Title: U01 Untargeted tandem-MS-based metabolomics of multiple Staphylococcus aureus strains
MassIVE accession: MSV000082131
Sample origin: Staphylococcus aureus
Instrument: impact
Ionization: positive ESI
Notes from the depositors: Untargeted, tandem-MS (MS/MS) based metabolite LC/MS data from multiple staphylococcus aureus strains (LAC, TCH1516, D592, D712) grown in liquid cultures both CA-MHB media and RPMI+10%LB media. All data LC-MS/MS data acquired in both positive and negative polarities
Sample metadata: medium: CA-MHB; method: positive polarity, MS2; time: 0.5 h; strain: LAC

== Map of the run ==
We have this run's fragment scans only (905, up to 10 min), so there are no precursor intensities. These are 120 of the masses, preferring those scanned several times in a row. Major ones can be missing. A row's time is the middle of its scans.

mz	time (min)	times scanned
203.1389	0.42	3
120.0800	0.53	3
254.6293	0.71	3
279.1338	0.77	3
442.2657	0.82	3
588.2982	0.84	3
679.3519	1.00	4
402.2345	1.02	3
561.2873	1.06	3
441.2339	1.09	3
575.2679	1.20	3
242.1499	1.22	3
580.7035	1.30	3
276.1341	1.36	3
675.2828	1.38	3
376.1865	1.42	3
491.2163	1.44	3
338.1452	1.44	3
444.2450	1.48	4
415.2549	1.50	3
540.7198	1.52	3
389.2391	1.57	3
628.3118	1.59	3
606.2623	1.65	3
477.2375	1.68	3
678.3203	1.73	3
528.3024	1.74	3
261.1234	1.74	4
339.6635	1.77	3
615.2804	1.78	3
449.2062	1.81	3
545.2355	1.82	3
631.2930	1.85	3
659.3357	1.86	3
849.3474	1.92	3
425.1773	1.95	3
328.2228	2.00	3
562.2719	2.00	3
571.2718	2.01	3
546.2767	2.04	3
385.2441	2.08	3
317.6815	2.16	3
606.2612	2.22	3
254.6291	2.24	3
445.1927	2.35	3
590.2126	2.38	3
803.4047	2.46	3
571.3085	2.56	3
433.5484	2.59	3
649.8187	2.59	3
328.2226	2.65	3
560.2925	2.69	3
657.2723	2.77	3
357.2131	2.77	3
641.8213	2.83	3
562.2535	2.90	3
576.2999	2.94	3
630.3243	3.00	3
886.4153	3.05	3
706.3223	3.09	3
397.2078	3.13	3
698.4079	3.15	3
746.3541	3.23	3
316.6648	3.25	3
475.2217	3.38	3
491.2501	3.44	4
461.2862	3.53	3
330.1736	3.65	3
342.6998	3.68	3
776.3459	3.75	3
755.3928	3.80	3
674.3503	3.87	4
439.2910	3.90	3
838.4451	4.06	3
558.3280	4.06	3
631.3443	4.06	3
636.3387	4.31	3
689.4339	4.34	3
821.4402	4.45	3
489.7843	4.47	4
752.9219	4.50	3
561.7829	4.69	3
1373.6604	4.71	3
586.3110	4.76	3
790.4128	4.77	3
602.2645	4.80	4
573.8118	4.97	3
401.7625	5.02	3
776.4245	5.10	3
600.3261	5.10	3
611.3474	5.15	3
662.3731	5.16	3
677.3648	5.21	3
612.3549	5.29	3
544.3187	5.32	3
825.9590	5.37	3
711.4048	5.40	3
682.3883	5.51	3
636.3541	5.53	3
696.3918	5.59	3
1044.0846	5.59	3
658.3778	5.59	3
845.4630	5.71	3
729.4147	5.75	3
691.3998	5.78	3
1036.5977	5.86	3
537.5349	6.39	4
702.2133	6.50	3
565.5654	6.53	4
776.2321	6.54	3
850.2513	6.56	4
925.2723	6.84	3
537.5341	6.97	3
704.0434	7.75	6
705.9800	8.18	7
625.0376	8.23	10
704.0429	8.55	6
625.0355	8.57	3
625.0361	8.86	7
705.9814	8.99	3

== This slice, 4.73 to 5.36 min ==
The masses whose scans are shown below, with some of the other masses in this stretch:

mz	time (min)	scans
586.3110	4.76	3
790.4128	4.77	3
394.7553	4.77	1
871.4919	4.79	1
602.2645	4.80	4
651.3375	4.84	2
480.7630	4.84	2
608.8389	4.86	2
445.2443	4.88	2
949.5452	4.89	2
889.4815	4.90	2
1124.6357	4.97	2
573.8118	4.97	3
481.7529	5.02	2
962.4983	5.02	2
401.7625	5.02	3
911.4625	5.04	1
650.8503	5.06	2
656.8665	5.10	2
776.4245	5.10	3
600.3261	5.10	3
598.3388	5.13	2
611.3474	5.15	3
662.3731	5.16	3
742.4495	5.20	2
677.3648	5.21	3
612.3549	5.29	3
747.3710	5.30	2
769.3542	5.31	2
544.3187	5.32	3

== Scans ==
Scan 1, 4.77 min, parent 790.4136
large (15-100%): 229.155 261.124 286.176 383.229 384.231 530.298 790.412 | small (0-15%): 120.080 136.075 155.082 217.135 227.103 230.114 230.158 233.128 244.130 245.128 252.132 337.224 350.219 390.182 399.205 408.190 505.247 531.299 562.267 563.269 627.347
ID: Likely CCC(C)C(NC(=O)C1CCCN1C(=O)CNC(=O)C1CCCN1C(=O)C(Cc1ccccc1)NC(=O)C1CCCN1C(=O)C(N)Cc1ccc(O)cc1)C(=O)O or a close isomer (C41H55N7O9, [M+H]+).
Assigned peaks: 790.412 = C41H56N7O9+ (precursor); 562.267 = C30H36N5O6+; 261.124 = C14H17N2O3+; 252.132 = C12H18N3O3+; 245.128 = C14H17N2O2+; 233.128 = C13H17N2O2+; 229.155 = C11H21N2O3+; 155.082 = C7H11N2O2+; 136.075 = C8H10NO+; 120.080 = C8H10N+

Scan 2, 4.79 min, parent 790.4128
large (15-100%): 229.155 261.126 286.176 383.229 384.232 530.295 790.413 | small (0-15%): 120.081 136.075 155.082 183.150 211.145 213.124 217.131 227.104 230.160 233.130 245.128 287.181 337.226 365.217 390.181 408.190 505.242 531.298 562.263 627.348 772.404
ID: Likely CCC(C)C(NC(=O)C1CCCN1C(=O)CNC(=O)C1CCCN1C(=O)C(Cc1ccccc1)NC(=O)C1CCCN1C(=O)C(N)Cc1ccc(O)cc1)C(=O)O or a close isomer (C41H55N7O9, [M+H]+).
Assigned peaks: 790.413 = C41H56N7O9+ (precursor); 337.226 = C22H29N2O+; 261.126 = C19H17O+; 245.128 = C14H17N2O2+; 233.130 = C18H17+; 229.155 = C11H21N2O3+; 211.145 = C11H19N2O2+; 155.082 = C7H11N2O2+; 136.075 = C8H10NO+; 120.081 = C8H10N+

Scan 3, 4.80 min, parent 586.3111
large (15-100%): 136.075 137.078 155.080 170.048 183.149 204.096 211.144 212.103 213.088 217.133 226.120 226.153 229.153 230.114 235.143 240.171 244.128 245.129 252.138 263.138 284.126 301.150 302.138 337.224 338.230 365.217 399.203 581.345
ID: Ion formula probably C26H44N5O10+. The call may need more than this one scan.
Assigned peaks: 337.224 = C17H29N4O3+; 284.126 = C17H18NO3+; 263.138 = C14H19N2O3+; 252.138 = C17H18NO+; 245.129 = C14H17N2O2+; 244.128 = C10H18N3O4+; 235.143 = C13H19N2O2+; 229.153 = C11H21N2O3+; 226.153 = C11H20N3O2+; 217.133 = C13H17N2O+; 212.103 = C9H14N3O3+; 211.144 = C11H19N2O2+; 204.096 = C7H14N3O4+; 183.149 = C10H19N2O+; 155.080 = C7H11N2O2+; 136.075 = C8H10NO+

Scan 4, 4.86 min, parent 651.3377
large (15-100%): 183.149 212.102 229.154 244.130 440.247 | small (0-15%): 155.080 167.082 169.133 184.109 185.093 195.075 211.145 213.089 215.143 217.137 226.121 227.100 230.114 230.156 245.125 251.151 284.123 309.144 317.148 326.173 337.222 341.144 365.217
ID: Ion C30H47N6O10+, likely [M+H]+ of C30H46N6O10; structure open. A better scan would help confirm this.
Assigned peaks: 326.173 = C20H24NO3+; 284.123 = C12H18N3O5+; 229.154 = C11H21N2O3+; 226.121 = C15H16NO+; 215.143 = C15H19O+; 212.102 = C9H14N3O3+; 195.075 = C9H11N2O3+; 183.149 = C10H19N2O+; 169.133 = C9H17N2O+; 167.082 = C8H11N2O2+; 155.080 = C7H11N2O2+

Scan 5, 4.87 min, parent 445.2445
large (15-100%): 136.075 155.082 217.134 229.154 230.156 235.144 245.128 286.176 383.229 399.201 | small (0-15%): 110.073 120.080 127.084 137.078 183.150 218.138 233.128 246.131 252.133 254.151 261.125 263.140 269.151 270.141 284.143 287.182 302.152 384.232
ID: Tentative formulas, best first: C23H33N4O5+, score 0.12. Mass differences fit C2H6O to 399.201. Low-mass fragments fit 120.080 C8H10N+.

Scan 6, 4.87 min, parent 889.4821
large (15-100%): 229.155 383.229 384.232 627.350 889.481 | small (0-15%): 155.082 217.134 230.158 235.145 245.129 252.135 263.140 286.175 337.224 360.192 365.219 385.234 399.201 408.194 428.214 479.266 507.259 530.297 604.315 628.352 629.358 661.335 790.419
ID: [M+H]+ of C46H64N8O10; a weak lead is CCC(C)C(NC(=O)C1CCCN1C(=O)CNC(=O)C1CCCN1C(=O)C(Cc1ccccc1)NC(=O)C1CCCN1C(=O)C(Cc1ccc(O)cc1)NC(=O)C(N)C(C)C)C(=O)O or something close to it. Class: Carboxylic acids and derivatives.
Assigned peaks: 889.481 = C46H65N8O10+ (precursor); 229.155 = C11H21N2O3+; 217.134 = C13H17N2O+
Structure candidates for C46H64N8O10 [M+H]+, most likely first: CCC(C)C(NC(=O)C1CCCN1C(=O)CNC(=O)C1CCCN1C(=O)C(Cc1ccccc1)NC(=O)C1CCCN1C(=O)C(Cc1ccc(O)cc1)NC(=O)C(N)C(C)C)C(=O)O: 0.38; other: 0.62

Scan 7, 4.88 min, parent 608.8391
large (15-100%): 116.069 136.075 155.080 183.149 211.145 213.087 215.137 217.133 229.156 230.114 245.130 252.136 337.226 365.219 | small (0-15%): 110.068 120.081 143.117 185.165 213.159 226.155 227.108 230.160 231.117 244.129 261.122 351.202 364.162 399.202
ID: Low-mass fragments fit 120.081 C8H10N+, 116.069 C5H10NO2+.

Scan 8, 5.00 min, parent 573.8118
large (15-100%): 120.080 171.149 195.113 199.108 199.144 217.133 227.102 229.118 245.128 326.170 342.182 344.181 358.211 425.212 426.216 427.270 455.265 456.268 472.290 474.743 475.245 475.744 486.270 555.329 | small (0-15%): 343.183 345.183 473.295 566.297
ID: Low-mass fragments fit 120.080 C8H10N+.

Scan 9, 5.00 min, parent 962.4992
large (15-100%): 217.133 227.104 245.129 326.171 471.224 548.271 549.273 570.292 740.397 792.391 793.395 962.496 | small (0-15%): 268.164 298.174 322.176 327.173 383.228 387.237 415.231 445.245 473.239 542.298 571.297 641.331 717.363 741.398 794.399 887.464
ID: Ion C48H68N9O12+, likely [M+H]+ of C48H67N9O12; structure open. Class: Carboxylic acids and derivatives.
Assigned peaks: 962.496 = C48H68N9O12+ (precursor); 887.464 = C46H63N8O10+; 268.164 = C13H22N3O3+; 217.133 = C13H17N2O+
Structure candidates for C48H67N9O12 [M+H]+, most likely first: CC(NC(=O)C(N)C(C)C)C(=O)N1CCCC1C(=O)NC(Cc1ccccc1)C(=O)N1CCCC1C(=O)NC(CCC(=O)O)C(=O)NC(C(=O)NC(Cc1ccccc1)C(=O)NCC(=O)O)C(C)C (in silico): 0.14; other: 0.86

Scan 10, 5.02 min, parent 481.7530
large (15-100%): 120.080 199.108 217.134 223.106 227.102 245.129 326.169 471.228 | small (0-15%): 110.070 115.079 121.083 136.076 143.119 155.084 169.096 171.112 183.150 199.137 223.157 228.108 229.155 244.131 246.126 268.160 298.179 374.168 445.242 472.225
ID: Low-mass fragments fit 143.119 C7H15N2O+, 136.076 C8H10NO+, 120.080 C8H10N+.

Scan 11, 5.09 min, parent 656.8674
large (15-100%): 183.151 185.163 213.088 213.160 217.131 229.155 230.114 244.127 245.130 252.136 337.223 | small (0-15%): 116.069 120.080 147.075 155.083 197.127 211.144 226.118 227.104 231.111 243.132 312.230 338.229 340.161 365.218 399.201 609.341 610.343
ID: Low-mass fragments fit 120.080 C8H10N+, 116.069 C5H10NO2+.

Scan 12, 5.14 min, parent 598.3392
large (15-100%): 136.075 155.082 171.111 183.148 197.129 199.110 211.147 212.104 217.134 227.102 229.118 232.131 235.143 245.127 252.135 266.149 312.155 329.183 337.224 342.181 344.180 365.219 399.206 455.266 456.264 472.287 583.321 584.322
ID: Not annotated.

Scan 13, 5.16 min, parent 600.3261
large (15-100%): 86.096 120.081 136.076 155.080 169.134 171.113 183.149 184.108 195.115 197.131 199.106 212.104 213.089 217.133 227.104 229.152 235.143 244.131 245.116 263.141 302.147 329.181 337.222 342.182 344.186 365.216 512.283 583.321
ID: Low-mass fragments fit 169.134 C9H17N2O+, 120.081 C8H10N+, 86.096 C5H12N+.

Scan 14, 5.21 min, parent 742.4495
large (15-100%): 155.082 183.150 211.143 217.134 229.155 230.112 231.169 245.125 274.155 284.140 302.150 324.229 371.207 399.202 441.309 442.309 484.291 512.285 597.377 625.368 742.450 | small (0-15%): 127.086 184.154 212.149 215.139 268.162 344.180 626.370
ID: [M+H]+ of C38H59N7O8; a weak lead is CCC(C)C(NC(=O)C(NC(=O)C1CCCN1C(=O)C(Cc1ccccc1)NC(=O)C1CCCN1C(=O)CN)C(C)CC)C(=O)NC(C(=O)O)C(C)C or something close to it.
Assigned peaks: 742.450 = C38H60N7O8+ (precursor); 231.169 = C11H23N2O3+; 230.112 = C9H16N3O4+; 229.155 = C11H21N2O3+; 217.134 = C13H17N2O+; 215.139 = C10H19N2O3+; 211.143 = C11H19N2O2+; 183.150 = C10H19N2O+; 155.082 = C7H11N2O2+; 127.086 = C6H11N2O+
Structure candidates for C38H59N7O8 [M+H]+, most likely first: CCC(C)C(NC(=O)C(NC(=O)C1CCCN1C(=O)C(Cc1ccccc1)NC(=O)C1CCCN1C(=O)CN)C(C)CC)C(=O)NC(C(=O)O)C(C)C: 0.42; CCC(C)C(NC(=O)C1CCCN1C(=O)C(Cc1ccccc1)NC(=O)C1CCCN1C(=O)CN)C(=O)NC(CC(C)C)C(=O)NC(C(=O)O)C(C)C: 0.12; other: 0.46

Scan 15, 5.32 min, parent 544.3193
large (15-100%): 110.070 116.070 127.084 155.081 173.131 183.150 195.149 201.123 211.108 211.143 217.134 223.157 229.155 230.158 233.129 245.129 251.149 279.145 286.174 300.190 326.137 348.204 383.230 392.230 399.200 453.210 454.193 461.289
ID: Low-mass fragments fit 116.070 C5H10NO2+.

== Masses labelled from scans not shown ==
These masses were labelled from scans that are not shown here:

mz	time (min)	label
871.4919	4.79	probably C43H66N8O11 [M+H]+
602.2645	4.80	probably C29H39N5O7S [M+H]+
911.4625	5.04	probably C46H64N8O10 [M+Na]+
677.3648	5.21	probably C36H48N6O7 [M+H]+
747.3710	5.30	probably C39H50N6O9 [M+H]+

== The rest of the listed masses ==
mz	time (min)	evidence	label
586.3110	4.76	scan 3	tentatively C26H44N5O10+
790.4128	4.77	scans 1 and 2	likely CCC(C)C(NC(=O)C1CCCN1C(=O)CNC(=O)C1CCCN1C(=O)C(Cc1ccccc1)NC(=O)C1CCCN1C(=O)C(N)Cc1ccc(O)cc1)C(=O)O or an isomer, C41H55N7O9 [M+H]+
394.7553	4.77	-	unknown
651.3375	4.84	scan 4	probably C30H46N6O10 [M+H]+
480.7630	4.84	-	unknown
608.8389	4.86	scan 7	unknown
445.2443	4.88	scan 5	unknown
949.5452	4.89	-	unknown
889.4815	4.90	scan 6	tentatively CCC(C)C(NC(=O)C1CCCN1C(=O)CNC(=O)C1CCCN1C(=O)C(Cc1ccccc1)NC(=O)C1CCCN1C(=O)C(Cc1ccc(O)cc1)NC(=O)C(N)C(C)C)C(=O)O or an isomer, C46H64N8O10 [M+H]+
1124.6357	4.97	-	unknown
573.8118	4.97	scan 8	unknown
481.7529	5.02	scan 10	unknown
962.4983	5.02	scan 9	probably C48H67N9O12 [M+H]+
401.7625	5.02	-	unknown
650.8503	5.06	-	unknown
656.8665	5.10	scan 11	unknown
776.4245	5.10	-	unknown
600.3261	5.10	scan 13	unknown
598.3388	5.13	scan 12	unknown
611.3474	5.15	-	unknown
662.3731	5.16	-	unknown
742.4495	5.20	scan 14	tentatively CCC(C)C(NC(=O)C(NC(=O)C1CCCN1C(=O)C(Cc1ccccc1)NC(=O)C1CCCN1C(=O)CN)C(C)CC)C(=O)NC(C(=O)O)C(C)C or an isomer, C38H59N7O8 [M+H]+
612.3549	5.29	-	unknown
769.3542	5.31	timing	probably [M+Na]+ of the molecule that gives 747.3710 (C39H50N6O9)
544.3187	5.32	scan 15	unknown

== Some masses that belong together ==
- At 5.30 min, 2 masses probably come from one molecule, C39H50N6O9: 747.3710 [M+H]+ and 769.3542 [M+Na]+.